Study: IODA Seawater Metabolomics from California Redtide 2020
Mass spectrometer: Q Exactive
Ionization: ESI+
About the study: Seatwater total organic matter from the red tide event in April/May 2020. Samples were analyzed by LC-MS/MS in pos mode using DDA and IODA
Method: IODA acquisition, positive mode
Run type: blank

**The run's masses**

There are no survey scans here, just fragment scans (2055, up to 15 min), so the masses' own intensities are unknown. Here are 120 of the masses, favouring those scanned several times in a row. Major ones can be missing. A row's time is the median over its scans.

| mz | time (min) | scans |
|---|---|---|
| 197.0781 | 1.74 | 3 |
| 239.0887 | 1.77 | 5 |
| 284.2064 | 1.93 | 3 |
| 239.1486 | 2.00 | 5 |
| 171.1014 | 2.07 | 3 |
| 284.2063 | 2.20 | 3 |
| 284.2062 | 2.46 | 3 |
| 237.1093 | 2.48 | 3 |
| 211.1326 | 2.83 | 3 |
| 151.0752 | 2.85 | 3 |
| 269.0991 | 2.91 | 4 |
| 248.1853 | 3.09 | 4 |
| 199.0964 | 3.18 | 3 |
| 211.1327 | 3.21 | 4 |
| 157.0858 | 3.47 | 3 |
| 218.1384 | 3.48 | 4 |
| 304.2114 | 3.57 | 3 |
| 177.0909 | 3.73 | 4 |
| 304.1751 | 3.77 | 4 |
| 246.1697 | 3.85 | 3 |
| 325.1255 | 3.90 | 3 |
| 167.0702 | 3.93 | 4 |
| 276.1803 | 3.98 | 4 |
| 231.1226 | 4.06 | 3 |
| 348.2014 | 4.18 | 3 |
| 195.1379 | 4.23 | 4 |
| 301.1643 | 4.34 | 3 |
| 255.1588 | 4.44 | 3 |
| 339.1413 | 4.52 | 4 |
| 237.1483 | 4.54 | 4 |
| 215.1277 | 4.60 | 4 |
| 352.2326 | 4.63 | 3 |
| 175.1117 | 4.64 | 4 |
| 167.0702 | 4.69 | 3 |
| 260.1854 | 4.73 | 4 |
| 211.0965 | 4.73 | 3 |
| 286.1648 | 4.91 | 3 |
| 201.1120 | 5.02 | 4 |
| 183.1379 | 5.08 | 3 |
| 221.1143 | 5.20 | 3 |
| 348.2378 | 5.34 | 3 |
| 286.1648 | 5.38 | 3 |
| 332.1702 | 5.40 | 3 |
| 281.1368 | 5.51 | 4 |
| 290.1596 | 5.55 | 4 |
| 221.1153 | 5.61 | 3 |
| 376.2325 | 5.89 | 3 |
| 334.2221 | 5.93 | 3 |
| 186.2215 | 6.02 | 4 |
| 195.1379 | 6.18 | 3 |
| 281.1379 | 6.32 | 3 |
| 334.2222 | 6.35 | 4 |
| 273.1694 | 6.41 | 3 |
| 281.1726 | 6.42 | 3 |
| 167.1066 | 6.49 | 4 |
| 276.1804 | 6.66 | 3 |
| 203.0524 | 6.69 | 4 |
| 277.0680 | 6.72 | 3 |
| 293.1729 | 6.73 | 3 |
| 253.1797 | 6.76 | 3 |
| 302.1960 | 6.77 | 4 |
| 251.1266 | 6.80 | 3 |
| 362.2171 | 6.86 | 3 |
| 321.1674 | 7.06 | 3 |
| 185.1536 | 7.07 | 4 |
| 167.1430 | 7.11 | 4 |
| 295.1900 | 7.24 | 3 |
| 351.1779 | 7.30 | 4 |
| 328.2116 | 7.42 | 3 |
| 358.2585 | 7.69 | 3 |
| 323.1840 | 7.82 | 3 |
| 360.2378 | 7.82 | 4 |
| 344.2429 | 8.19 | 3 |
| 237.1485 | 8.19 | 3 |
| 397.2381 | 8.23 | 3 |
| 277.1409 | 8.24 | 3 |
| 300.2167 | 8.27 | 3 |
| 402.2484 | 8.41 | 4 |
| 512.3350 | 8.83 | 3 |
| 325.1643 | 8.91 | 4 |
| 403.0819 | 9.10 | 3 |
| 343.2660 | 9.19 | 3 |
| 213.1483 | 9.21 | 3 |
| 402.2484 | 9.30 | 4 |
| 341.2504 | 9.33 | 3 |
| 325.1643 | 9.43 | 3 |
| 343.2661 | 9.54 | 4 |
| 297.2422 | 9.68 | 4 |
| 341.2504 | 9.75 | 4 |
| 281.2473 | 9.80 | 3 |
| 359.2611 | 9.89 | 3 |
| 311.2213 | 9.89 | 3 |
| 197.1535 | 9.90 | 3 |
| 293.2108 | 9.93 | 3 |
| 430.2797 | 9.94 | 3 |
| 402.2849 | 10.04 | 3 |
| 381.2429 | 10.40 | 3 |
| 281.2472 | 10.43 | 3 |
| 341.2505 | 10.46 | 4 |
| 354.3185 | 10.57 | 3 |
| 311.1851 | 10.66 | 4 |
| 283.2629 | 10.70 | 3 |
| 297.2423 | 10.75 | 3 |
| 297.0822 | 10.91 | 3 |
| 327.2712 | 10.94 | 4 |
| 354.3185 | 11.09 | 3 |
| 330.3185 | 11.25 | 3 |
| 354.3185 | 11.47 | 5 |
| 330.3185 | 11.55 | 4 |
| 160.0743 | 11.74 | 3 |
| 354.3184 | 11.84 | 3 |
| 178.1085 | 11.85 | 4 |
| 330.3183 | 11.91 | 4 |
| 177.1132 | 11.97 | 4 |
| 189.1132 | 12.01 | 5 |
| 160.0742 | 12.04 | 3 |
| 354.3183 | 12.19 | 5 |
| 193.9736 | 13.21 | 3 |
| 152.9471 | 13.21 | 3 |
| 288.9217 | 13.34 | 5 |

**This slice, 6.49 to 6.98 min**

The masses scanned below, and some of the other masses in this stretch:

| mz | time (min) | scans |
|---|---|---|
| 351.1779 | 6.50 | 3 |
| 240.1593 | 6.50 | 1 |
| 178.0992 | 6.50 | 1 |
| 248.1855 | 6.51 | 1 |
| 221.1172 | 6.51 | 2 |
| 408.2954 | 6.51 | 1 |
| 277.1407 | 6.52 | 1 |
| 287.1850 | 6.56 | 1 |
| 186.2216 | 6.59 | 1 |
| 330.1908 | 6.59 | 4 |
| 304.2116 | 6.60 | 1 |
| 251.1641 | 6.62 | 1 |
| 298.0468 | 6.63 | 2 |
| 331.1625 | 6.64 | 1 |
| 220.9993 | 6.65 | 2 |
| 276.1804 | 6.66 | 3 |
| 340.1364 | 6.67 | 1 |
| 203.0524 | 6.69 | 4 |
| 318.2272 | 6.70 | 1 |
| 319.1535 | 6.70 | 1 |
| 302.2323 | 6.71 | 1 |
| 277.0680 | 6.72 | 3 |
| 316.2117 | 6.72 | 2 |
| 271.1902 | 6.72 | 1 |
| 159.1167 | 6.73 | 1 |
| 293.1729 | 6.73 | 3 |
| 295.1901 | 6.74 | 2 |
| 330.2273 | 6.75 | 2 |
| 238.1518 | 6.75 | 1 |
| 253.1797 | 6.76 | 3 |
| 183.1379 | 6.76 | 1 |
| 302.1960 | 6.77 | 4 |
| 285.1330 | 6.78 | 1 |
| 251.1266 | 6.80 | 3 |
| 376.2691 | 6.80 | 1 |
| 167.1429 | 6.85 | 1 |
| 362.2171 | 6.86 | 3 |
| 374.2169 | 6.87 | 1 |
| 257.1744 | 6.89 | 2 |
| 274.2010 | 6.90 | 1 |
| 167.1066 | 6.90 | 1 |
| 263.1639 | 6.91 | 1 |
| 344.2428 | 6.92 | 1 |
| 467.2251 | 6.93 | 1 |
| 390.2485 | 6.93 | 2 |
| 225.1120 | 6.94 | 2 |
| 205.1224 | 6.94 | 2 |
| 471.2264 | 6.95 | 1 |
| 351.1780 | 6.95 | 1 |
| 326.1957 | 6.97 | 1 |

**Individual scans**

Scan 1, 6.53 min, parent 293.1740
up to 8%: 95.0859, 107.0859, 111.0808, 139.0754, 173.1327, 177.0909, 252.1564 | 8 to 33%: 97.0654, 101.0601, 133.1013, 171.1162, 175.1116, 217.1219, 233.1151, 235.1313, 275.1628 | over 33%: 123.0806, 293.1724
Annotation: Ion formula probably C15H26NaO4+. Confidence 0.65.
Peak formulas, by exact mass: 95.0859: C7H11+; 97.0654: C6H9O+; 101.0601: C5H9O2+; 107.0859: C8H11+; 111.0808: C7H11O+; 139.0754: C8H11O2+; 173.1327: C13H17+; 175.1116: C12H15O+; 233.1151: C12H18NaO3+ (loss of C3H8O); 235.1313: C12H20NaO3+ (loss of C3H6O); 275.1628: C15H24NaO3+ (loss of H2O); 293.1724: precursor

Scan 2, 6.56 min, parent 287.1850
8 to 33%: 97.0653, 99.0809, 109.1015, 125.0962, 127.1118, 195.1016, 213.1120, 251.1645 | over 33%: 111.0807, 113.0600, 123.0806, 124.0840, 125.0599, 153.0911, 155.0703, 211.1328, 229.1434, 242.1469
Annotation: Likely formula C15H26O5 ([M+H]+, ion C15H27O5+). Confidence 0.86.
Peak formulas, by exact mass: 97.0653: C6H9O+; 99.0809: C6H11O+; 109.1015: C8H13+; 111.0807: C7H11O+; 113.0600: C6H9O2+; 125.0599: C7H9O2+; 125.0962: C8H13O+; 127.1118: C8H15O+; 153.0911: C9H13O2+; 155.0703: C8H11O3+; 211.1328: C12H19O3+ (loss of C3H8O2); 213.1120: C11H17O4+ (loss of C4H10O); 229.1434: C12H21O4+ (loss of C3H6O); 251.1645: C15H23O3+ (loss of 2 H2O)

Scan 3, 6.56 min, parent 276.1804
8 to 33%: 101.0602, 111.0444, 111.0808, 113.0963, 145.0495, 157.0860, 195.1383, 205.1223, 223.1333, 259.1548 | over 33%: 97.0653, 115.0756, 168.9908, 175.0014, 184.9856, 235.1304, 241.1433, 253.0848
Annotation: Likely formula C13H22O5 ([M+NH4]+, ion C13H26NO5+). Confidence 0.86.
Peak formulas, by exact mass: 97.0653: C6H9O+; 101.0602: C5H9O2+; 111.0444: C6H7O2+; 111.0808: C7H11O+; 113.0963: C7H13O+; 115.0756: C6H11O2+; 145.0495: C6H9O4+; 157.0860: C8H13O3+; 195.1383: C12H19O2+; 205.1223: C13H17O2+; 223.1333: C13H19O3+ (loss of 2 H2O + NH3); 241.1433: C13H21O4+ (loss of H2O + NH3); 259.1548: C13H23O5+ (loss of NH3)

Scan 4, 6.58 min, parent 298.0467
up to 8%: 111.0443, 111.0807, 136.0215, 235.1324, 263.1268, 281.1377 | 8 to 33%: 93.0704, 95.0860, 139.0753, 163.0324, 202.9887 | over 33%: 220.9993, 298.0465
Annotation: Low-mass fragments fit 111.0807 C7H11O+, 95.0860 C7H11+, 93.0704 C7H9+. Formula: undetermined. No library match.

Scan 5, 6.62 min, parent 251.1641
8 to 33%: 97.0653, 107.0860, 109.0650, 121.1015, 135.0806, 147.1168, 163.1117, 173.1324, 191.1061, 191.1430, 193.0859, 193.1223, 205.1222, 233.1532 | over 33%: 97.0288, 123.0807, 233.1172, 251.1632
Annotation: Comes out with scan 2, and together they fit one molecule, C15H26O5, as [M+H]+ there and [M+H-2H2O]+ here. That would make the ion C15H23O3+.
Peak formulas, by exact mass: 97.0288: C5H5O2+; 97.0653: C6H9O+; 107.0860: C8H11+; 109.0650: C7H9O+; 147.1168: C11H15+; 163.1117: C11H15O+ (loss of C4H8O2); 173.1324: C13H17+ (loss of C2H6O3); 191.1430: C13H19O+ (loss of C2H4O2); 193.0859: C11H13O3+ (loss of C4H10); 193.1223: C12H17O2+ (loss of C3H6O); 205.1222: C13H17O2+ (loss of C2H6O); 251.1632: precursor

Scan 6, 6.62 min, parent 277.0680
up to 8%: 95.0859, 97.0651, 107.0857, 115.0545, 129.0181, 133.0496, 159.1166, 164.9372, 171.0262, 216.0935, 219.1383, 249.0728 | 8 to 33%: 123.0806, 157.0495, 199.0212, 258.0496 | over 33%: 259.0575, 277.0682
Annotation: Precursor loses H2O to 259.0575, C6H6 to 199.0212. Candidate ion formulas, none certain: C12H14NaO6+ 0.81. If right, neutral C12H14O6, [M+Na]+. If C12H14NaO6+: assigned ions: 259.0575 C12H12NaO5+, 199.0212 C6H8NaO6+, 171.0262 C5H8NaO5+, 157.0495 C7H9O4+, 133.0496 C5H9O4+, 129.0181 C5H5O4+, 115.0545 C9H7+, 107.0857 C8H11+, 97.0651 C6H9O+, 95.0859 C7H11+. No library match.

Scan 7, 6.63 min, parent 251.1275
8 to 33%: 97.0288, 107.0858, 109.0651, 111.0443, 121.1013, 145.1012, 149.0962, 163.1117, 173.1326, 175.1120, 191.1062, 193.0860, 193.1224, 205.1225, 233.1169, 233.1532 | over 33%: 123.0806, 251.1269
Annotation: Precursor loses H2O to 233.1169, CH2O2 to 205.1225, C2H4O2 to 191.1062. Low-mass fragments fit 173.1326 C13H17+, 145.1012 C11H13+, 111.0443 C6H7O2+, 109.0651 C7H9O+, 107.0858 C8H11+, 97.0288 C5H5O2+. Formula: undetermined. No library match.

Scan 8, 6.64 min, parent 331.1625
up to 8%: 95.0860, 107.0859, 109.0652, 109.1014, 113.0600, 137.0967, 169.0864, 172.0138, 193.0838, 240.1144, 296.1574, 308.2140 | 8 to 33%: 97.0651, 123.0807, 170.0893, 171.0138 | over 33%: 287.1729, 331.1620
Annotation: Ion formula probably C16H24N2NaO4+. Confidence 0.75.
Peak formulas, by exact mass: 95.0860: C7H11+; 97.0651: C6H9O+; 107.0859: C8H11+; 109.0652: C7H9O+; 109.1014: C8H13+; 113.0600: C6H9O2+; 169.0864: C9H13O3+; 193.0838: C9H14NaO3+; 287.1729: C15H24N2NaO2+ (loss of CO2); 331.1620: precursor

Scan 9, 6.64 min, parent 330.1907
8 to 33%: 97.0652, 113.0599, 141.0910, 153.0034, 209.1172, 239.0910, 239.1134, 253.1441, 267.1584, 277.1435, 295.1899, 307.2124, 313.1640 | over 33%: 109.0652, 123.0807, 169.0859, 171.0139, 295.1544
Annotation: Likely formula C16H24O6 ([M+NH4]+, ion C16H28NO6+). Confidence 1.00.
Peak formulas, by exact mass: 97.0652: C6H9O+; 109.0652: C7H9O+; 113.0599: C6H9O2+; 141.0910: C8H13O2+; 169.0859: C9H13O3+; 209.1172: C12H17O3+; 253.1441: C14H21O4+ (loss of C2H7NO2); 277.1435: C16H21O4+ (loss of 2 H2O + NH3); 295.1544: C16H23O5+ (loss of H2O + NH3)

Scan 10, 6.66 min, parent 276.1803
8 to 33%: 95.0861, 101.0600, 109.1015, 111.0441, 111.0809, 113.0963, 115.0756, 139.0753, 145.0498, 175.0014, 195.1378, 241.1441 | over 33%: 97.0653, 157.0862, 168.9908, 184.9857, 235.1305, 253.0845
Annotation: Likely formula C13H22O5 ([M+NH4]+, ion C13H26NO5+).

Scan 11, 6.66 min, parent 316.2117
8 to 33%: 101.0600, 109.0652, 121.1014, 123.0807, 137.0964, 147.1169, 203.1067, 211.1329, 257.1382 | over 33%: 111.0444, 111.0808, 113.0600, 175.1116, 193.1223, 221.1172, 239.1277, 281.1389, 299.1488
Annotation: Likely formula C16H26O5 ([M+NH4]+, ion C16H30NO5+). Confidence 0.90.
Peak formulas, by exact mass: 101.0600: C5H9O2+; 109.0652: C7H9O+; 111.0444: C6H7O2+; 111.0808: C7H11O+; 113.0600: C6H9O2+; 147.1169: C11H15+; 203.1067: C13H15O2+; 211.1329: C12H19O3+; 221.1172: C13H17O3+; 239.1277: C13H19O4+; 257.1382: C13H21O5+ (loss of C3H9N)

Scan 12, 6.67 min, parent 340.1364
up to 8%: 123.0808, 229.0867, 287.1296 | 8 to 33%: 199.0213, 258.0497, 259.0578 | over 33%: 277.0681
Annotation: Candidate ion formulas, none certain: C20H22NO2S+ 0.49; C14H23NNaO7+ 0.18. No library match.

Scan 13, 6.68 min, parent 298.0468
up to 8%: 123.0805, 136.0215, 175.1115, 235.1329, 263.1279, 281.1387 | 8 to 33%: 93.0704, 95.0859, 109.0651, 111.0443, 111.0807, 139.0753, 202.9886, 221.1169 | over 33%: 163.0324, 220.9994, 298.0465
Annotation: Low-mass fragments fit 111.0807 C7H11O+, 111.0443 C6H7O2+, 109.0651 C7H9O+, 95.0859 C7H11+, 93.0704 C7H9+. Formula: undetermined. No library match.

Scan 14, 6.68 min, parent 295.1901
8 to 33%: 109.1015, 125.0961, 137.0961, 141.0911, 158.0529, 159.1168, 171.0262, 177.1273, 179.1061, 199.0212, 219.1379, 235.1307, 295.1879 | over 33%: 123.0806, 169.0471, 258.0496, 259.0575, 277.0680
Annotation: Ion formula probably C17H27O4+. Much of the strong signal is not assigned to this ion.

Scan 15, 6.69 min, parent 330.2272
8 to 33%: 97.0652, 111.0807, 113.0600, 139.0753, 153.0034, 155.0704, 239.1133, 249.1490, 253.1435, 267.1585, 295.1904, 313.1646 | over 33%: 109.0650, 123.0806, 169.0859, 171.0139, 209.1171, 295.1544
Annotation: Likely formula C17H28O5 ([M+NH4]+, ion C17H32NO5+). Confidence 0.94.
Peak formulas, by exact mass: 97.0652: C6H9O+; 109.0650: C7H9O+; 111.0807: C7H11O+; 113.0600: C6H9O2+; 139.0753: C8H11O2+; 155.0704: C8H11O3+; 169.0859: C9H13O3+; 249.1490: C15H21O3+; 253.1435: C14H21O4+; 295.1904: C17H27O4+ (loss of H2O + NH3)

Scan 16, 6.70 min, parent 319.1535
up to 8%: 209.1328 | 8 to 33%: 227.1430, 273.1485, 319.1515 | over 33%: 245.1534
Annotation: Likely formula C18H22O5 ([M+H]+, ion C18H23O5+). Confidence 0.74.
Peak formulas, by exact mass: 209.1328: C16H17+; 227.1430: C16H19O+ (loss of C2H4O4); 245.1534: C16H21O2+ (loss of C2H2O3); 273.1485: C17H21O3+ (loss of CH2O2); 319.1515: precursor

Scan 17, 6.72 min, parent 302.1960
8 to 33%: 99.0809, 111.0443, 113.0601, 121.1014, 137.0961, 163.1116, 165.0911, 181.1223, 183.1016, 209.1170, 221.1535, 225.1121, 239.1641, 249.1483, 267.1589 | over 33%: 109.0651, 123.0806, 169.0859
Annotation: Likely formula C15H24O5 ([M+NH4]+, ion C15H28NO5+). Confidence 0.90.
Peak formulas, by exact mass: 99.0809: C6H11O+; 109.0651: C7H9O+; 111.0443: C6H7O2+; 113.0601: C6H9O2+; 163.1116: C11H15O+; 165.0911: C10H13O2+; 169.0859: C9H13O3+; 181.1223: C11H17O2+; 183.1016: C10H15O3+; 209.1170: C12H17O3+; 221.1535: C14H21O2+; 225.1121: C12H17O4+; 239.1641: C14H23O3+ (loss of CH5NO2); 249.1483: C15H21O3+ (loss of 2 H2O + NH3); 267.1589: C15H23O4+ (loss of H2O + NH3)

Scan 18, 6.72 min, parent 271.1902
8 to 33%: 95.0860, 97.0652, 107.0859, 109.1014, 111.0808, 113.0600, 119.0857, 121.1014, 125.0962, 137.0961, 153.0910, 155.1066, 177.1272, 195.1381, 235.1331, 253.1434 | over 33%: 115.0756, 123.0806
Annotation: Likely formula C15H26O4 ([M+H]+, ion C15H27O4+). Confidence 0.86.
Peak formulas, by exact mass: 95.0860: C7H11+; 97.0652: C6H9O+; 107.0859: C8H11+; 109.1014: C8H13+; 111.0808: C7H11O+; 113.0600: C6H9O2+; 115.0756: C6H11O2+; 119.0857: C9H11+; 125.0962: C8H13O+; 153.0910: C9H13O2+; 155.1066: C9H15O2+; 177.1272: C12H17O+; 195.1381: C12H19O2+ (loss of C3H8O2)

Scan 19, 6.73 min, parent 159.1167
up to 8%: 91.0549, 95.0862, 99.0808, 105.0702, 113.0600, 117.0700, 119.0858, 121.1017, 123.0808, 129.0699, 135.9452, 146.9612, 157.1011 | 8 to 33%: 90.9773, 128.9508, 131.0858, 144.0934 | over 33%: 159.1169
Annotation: Ion formula probably C12H15+. Confidence 0.84.
Peak formulas, by exact mass: 91.0549: C7H7+ (loss of C5H8); 95.0862: C7H11+ (loss of C5H4); 105.0702: C8H9+ (loss of C4H6); 117.0700: C9H9+ (loss of C3H6); 119.0858: C9H11+ (loss of C3H4); 129.0699: C10H9+ (loss of C2H6); 131.0858: C10H11+ (loss of C2H4); 144.0934: C11H12+•; 159.1169: precursor

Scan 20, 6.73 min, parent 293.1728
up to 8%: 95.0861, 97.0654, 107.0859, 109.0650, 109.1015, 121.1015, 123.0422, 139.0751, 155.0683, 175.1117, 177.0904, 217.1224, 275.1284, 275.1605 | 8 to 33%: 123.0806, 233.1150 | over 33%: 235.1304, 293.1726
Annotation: Appears at about the same time as scan 18, and together they fit one molecule, C15H26O4, as [M+H]+ there and [M+Na]+ here. That would make the ion C15H26NaO4+.
Peak formulas, by exact mass: 95.0861: C7H11+; 97.0654: C6H9O+; 107.0859: C8H11+; 109.0650: C7H9O+; 109.1015: C8H13+; 123.0422: C5H8NaO2+; 139.0751: C8H11O2+; 155.0683: C6H12NaO3+; 175.1117: C12H15O+; 233.1150: C12H18NaO3+ (loss of C3H8O); 235.1304: C12H20NaO3+ (loss of C3H6O); 293.1726: precursor

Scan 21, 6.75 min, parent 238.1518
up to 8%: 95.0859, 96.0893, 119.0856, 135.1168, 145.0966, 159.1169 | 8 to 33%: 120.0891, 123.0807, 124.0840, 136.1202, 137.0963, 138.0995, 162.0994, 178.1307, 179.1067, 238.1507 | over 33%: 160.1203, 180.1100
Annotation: Composition C14H21O3+; not identified further. The selected precursor is its M+1 isotope peak.

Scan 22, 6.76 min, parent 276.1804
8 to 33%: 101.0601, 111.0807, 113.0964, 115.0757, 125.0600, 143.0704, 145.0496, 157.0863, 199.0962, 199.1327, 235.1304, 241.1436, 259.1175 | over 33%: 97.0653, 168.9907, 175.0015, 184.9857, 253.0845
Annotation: Likely formula C13H22O5 ([M+NH4]+, ion C13H26NO5+). Confidence 0.85.
Peak formulas, by exact mass: 97.0653: C6H9O+; 101.0601: C5H9O2+; 111.0807: C7H11O+; 113.0964: C7H13O+; 115.0757: C6H11O2+; 125.0600: C7H9O2+; 143.0704: C7H11O3+; 145.0496: C6H9O4+; 157.0863: C8H13O3+; 199.0962: C10H15O4+; 199.1327: C11H19O3+ (loss of C2H7NO2); 241.1436: C13H21O4+ (loss of H2O + NH3)

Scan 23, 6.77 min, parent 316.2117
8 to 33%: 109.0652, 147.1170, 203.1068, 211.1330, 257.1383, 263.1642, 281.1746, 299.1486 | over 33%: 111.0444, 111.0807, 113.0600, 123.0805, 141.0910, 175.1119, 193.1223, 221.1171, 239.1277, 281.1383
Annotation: Likely formula C16H26O5 ([M+NH4]+, ion C16H30NO5+). Confidence 0.90.
Peak formulas, by exact mass: 109.0652: C7H9O+; 111.0444: C6H7O2+; 111.0807: C7H11O+; 113.0600: C6H9O2+; 141.0910: C8H13O2+; 147.1170: C11H15+; 203.1068: C13H15O2+; 211.1330: C12H19O3+; 221.1171: C13H17O3+; 239.1277: C13H19O4+; 257.1383: C13H21O5+ (loss of C3H9N); 263.1642: C16H23O3+ (loss of 2 H2O + NH3); 281.1746: C16H25O4+ (loss of H2O + NH3)

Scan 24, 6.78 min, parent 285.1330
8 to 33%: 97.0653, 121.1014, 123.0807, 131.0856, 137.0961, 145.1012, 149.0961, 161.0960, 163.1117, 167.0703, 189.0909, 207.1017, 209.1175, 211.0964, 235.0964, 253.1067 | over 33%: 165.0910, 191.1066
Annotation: Likely formula C14H20O6 ([M+H]+, ion C14H21O6+). Confidence 0.90.
Peak formulas, by exact mass: 97.0653: C6H9O+; 131.0856: C10H11+; 145.1012: C11H13+; 149.0961: C10H13O+; 161.0960: C11H13O+; 163.1117: C11H15O+; 165.0910: C10H13O2+; 167.0703: C9H11O3+; 189.0909: C12H13O2+; 191.1066: C12H15O2+ (loss of C2H6O4); 207.1017: C12H15O3+ (loss of C2H6O3); 209.1175: C12H17O3+ (loss of C2H4O3); 211.0964: C11H15O4+ (loss of C3H6O2); 235.0964: C13H15O4+

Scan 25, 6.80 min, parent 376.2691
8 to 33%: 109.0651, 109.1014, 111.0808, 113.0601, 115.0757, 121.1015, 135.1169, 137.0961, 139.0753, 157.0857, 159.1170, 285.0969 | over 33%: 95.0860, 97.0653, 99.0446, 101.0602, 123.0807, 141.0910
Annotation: Likely formula C19H34O6 ([M+NH4]+, ion C19H38NO6+). Confidence 0.97.
Peak formulas, by exact mass: 95.0860: C7H11+; 97.0653: C6H9O+; 99.0446: C5H7O2+; 101.0602: C5H9O2+; 109.0651: C7H9O+; 109.1014: C8H13+; 111.0808: C7H11O+; 113.0601: C6H9O2+; 115.0757: C6H11O2+; 135.1169: C10H15+; 139.0753: C8H11O2+; 141.0910: C8H13O2+; 157.0857: C8H13O3+; 159.1170: C12H15+

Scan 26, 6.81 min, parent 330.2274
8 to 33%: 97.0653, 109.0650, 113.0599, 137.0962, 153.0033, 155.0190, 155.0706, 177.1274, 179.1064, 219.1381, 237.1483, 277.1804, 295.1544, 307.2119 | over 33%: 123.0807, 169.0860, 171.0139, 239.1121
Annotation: Likely formula C17H28O5 ([M+NH4]+, ion C17H32NO5+). Confidence 0.92.
Peak formulas, by exact mass: 97.0653: C6H9O+; 109.0650: C7H9O+; 113.0599: C6H9O2+; 155.0706: C8H11O3+; 169.0860: C9H13O3+; 177.1274: C12H17O+; 179.1064: C11H15O2+; 219.1381: C14H19O2+; 237.1483: C14H21O3+; 277.1804: C17H25O3+ (loss of 2 H2O + NH3)

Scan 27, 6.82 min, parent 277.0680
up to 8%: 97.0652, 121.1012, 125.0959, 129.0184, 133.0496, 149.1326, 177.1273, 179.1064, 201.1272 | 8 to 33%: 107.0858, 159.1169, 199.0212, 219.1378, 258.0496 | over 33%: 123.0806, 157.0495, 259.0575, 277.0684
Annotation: Precursor loses H2O to 259.0575, C6H6 to 199.0212. Candidate ion formulas, none certain: C12H14NaO6+ 0.60. If right, neutral C12H14O6, [M+Na]+. If C12H14NaO6+: peaks explained: 259.0575 C12H12NaO5+, 199.0212 C6H8NaO6+, 157.0495 C7H9O4+, 133.0496 C5H9O4+, 129.0184 C5H5O4+, 125.0959 C8H13O+, 107.0858 C8H11+, 97.0652 C6H9O+. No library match.

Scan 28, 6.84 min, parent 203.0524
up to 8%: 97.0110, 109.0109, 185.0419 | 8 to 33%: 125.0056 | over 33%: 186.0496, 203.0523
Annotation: C12H10OS, seen as [M+H]+. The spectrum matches Diphenylsulfoxide, O=S(c1ccccc1)c1ccccc1 (MSI level 2). Class: Benzenoids / Benzene and substituted derivatives.
Peak formulas, by exact mass: 97.0110: C5H5S+; 109.0109: C6H5S+ (loss of C6H6O); 125.0056: C6H5OS+ from *S(=O)c1ccccc1; 185.0419: C12H9S+ (loss of H2O); 186.0496: C12H10S+•; 203.0523: precursor

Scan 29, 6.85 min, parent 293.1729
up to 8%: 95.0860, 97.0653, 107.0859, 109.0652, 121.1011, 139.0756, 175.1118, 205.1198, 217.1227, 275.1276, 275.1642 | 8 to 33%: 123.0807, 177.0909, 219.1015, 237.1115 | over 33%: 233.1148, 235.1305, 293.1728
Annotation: Elutes with scan 18, and together they fit one molecule, C15H26O4, as [M+H]+ there and [M+Na]+ here. That would make the ion C15H26NaO4+.
Peak formulas, by exact mass: 95.0860: C7H11+; 97.0653: C6H9O+; 107.0859: C8H11+; 109.0652: C7H9O+; 139.0756: C8H11O2+; 175.1118: C12H15O+; 205.1198: C11H18NaO2+ (loss of C4H8O2); 233.1148: C12H18NaO3+ (loss of C3H8O); 235.1305: C12H20NaO3+ (loss of C3H6O); 237.1115: C11H18NaO4+ (loss of C4H8); 293.1728: precursor

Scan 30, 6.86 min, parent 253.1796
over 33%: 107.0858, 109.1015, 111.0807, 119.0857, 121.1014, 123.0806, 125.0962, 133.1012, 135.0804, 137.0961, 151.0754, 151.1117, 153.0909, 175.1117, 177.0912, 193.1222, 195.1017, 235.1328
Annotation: Composition C15H25O3+; not identified further. Confidence 1.00.
Peak formulas, by exact mass: 107.0858: C8H11+; 109.1015: C8H13+; 111.0807: C7H11O+; 119.0857: C9H11+; 125.0962: C8H13O+; 151.0754: C9H11O2+; 151.1117: C10H15O+; 153.0909: C9H13O2+; 175.1117: C12H15O+; 193.1222: C12H17O2+ (loss of C3H8O); 195.1017: C11H15O3+ (loss of C4H10)

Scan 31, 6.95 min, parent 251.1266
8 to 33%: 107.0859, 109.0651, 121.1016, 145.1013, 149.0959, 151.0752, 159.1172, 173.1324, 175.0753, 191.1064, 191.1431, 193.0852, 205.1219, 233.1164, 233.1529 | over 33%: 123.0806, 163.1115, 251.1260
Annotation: Ion formula probably C12H20NaO4+. Confidence 0.53.
Peak formulas, by exact mass: 107.0859: C8H11+; 109.0651: C7H9O+; 145.1013: C11H13+; 149.0959: C10H13O+; 151.0752: C9H11O2+; 159.1172: C12H15+; 163.1115: C11H15O+; 191.1064: C12H15O2+; 233.1164: C12H18NaO3+ (loss of H2O); 251.1260: precursor

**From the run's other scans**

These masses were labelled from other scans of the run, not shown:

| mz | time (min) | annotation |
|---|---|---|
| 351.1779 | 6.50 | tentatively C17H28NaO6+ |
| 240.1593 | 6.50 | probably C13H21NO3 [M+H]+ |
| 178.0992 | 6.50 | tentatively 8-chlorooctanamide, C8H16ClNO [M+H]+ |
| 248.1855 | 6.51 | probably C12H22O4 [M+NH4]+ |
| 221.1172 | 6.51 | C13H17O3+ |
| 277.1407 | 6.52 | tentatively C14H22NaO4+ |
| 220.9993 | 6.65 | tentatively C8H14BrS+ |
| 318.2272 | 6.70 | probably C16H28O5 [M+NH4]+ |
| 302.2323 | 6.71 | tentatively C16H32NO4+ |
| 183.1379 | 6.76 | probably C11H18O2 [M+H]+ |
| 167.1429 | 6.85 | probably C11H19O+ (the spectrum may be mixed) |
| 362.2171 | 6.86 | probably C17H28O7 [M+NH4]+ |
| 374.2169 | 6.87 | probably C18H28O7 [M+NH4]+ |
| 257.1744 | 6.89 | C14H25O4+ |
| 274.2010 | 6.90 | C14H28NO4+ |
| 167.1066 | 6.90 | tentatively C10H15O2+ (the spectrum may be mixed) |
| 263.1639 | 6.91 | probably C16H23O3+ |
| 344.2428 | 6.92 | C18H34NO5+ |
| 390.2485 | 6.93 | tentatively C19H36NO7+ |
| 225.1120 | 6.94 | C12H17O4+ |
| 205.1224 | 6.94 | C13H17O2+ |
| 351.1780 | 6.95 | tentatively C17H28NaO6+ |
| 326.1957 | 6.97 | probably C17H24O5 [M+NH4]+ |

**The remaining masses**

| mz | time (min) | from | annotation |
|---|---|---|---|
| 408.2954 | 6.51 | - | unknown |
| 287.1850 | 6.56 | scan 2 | probably C15H26O5 [M+H]+ |
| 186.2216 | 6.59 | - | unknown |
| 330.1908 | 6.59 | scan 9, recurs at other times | probably C16H24O6 [M+NH4]+ (perhaps background, or a peak's tail) |
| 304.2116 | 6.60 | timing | probably [M+NH4]+ of the molecule that gives 287.1850 (C15H26O5) |
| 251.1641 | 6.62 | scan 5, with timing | probably [M+H-2H2O]+ of the molecule that gives 287.1850 (C15H26O5) |
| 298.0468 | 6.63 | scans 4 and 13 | unknown |
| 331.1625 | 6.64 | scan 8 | tentatively C16H24N2NaO4+ |
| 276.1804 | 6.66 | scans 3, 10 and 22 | probably C13H22O5 [M+NH4]+ |
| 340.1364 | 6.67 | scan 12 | unknown |
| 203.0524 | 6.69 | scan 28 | putatively Diphenylsulfoxide, C12H10OS [M+H]+, usually a lab contaminant |
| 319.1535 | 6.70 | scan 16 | probably C18H22O5 [M+H]+ |
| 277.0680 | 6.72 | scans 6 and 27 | unknown |
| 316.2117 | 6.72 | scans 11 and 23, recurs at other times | probably C16H26O5 [M+NH4]+ (perhaps background, or a peak's tail) |
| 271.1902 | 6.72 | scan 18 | probably C15H26O4 [M+H]+ |
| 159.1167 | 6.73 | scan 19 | tentatively C12H15+ |
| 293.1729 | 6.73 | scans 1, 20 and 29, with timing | probably [M+Na]+ of the molecule that gives 271.1902 (C15H26O4) |
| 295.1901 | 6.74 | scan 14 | tentatively C17H27O4+ (the spectrum may be mixed) |
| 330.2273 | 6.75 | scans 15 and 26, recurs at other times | probably C17H28O5 [M+NH4]+ (perhaps background, or a peak's tail) |
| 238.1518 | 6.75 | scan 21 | perhaps an isotope peak of C14H21O3+ |
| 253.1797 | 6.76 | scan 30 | C15H25O3+ |
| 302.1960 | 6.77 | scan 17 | probably C15H24O5 [M+NH4]+ |
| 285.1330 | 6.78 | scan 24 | probably C14H20O6 [M+H]+ |
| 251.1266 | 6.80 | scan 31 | tentatively C12H20NaO4+ |
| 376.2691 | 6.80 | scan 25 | probably C19H34O6 [M+NH4]+ |
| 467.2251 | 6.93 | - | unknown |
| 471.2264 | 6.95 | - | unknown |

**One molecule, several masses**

- At 6.56 min, 3 masses probably come from one molecule, C15H26O5: 287.1850 [M+H]+, 304.2116 [M+NH4]+ and 251.1641 [M+H-2H2O]+.
- At 6.72 min, 2 masses probably come from one molecule, C15H26O4: 271.1902 [M+H]+ and 293.1729 [M+Na]+.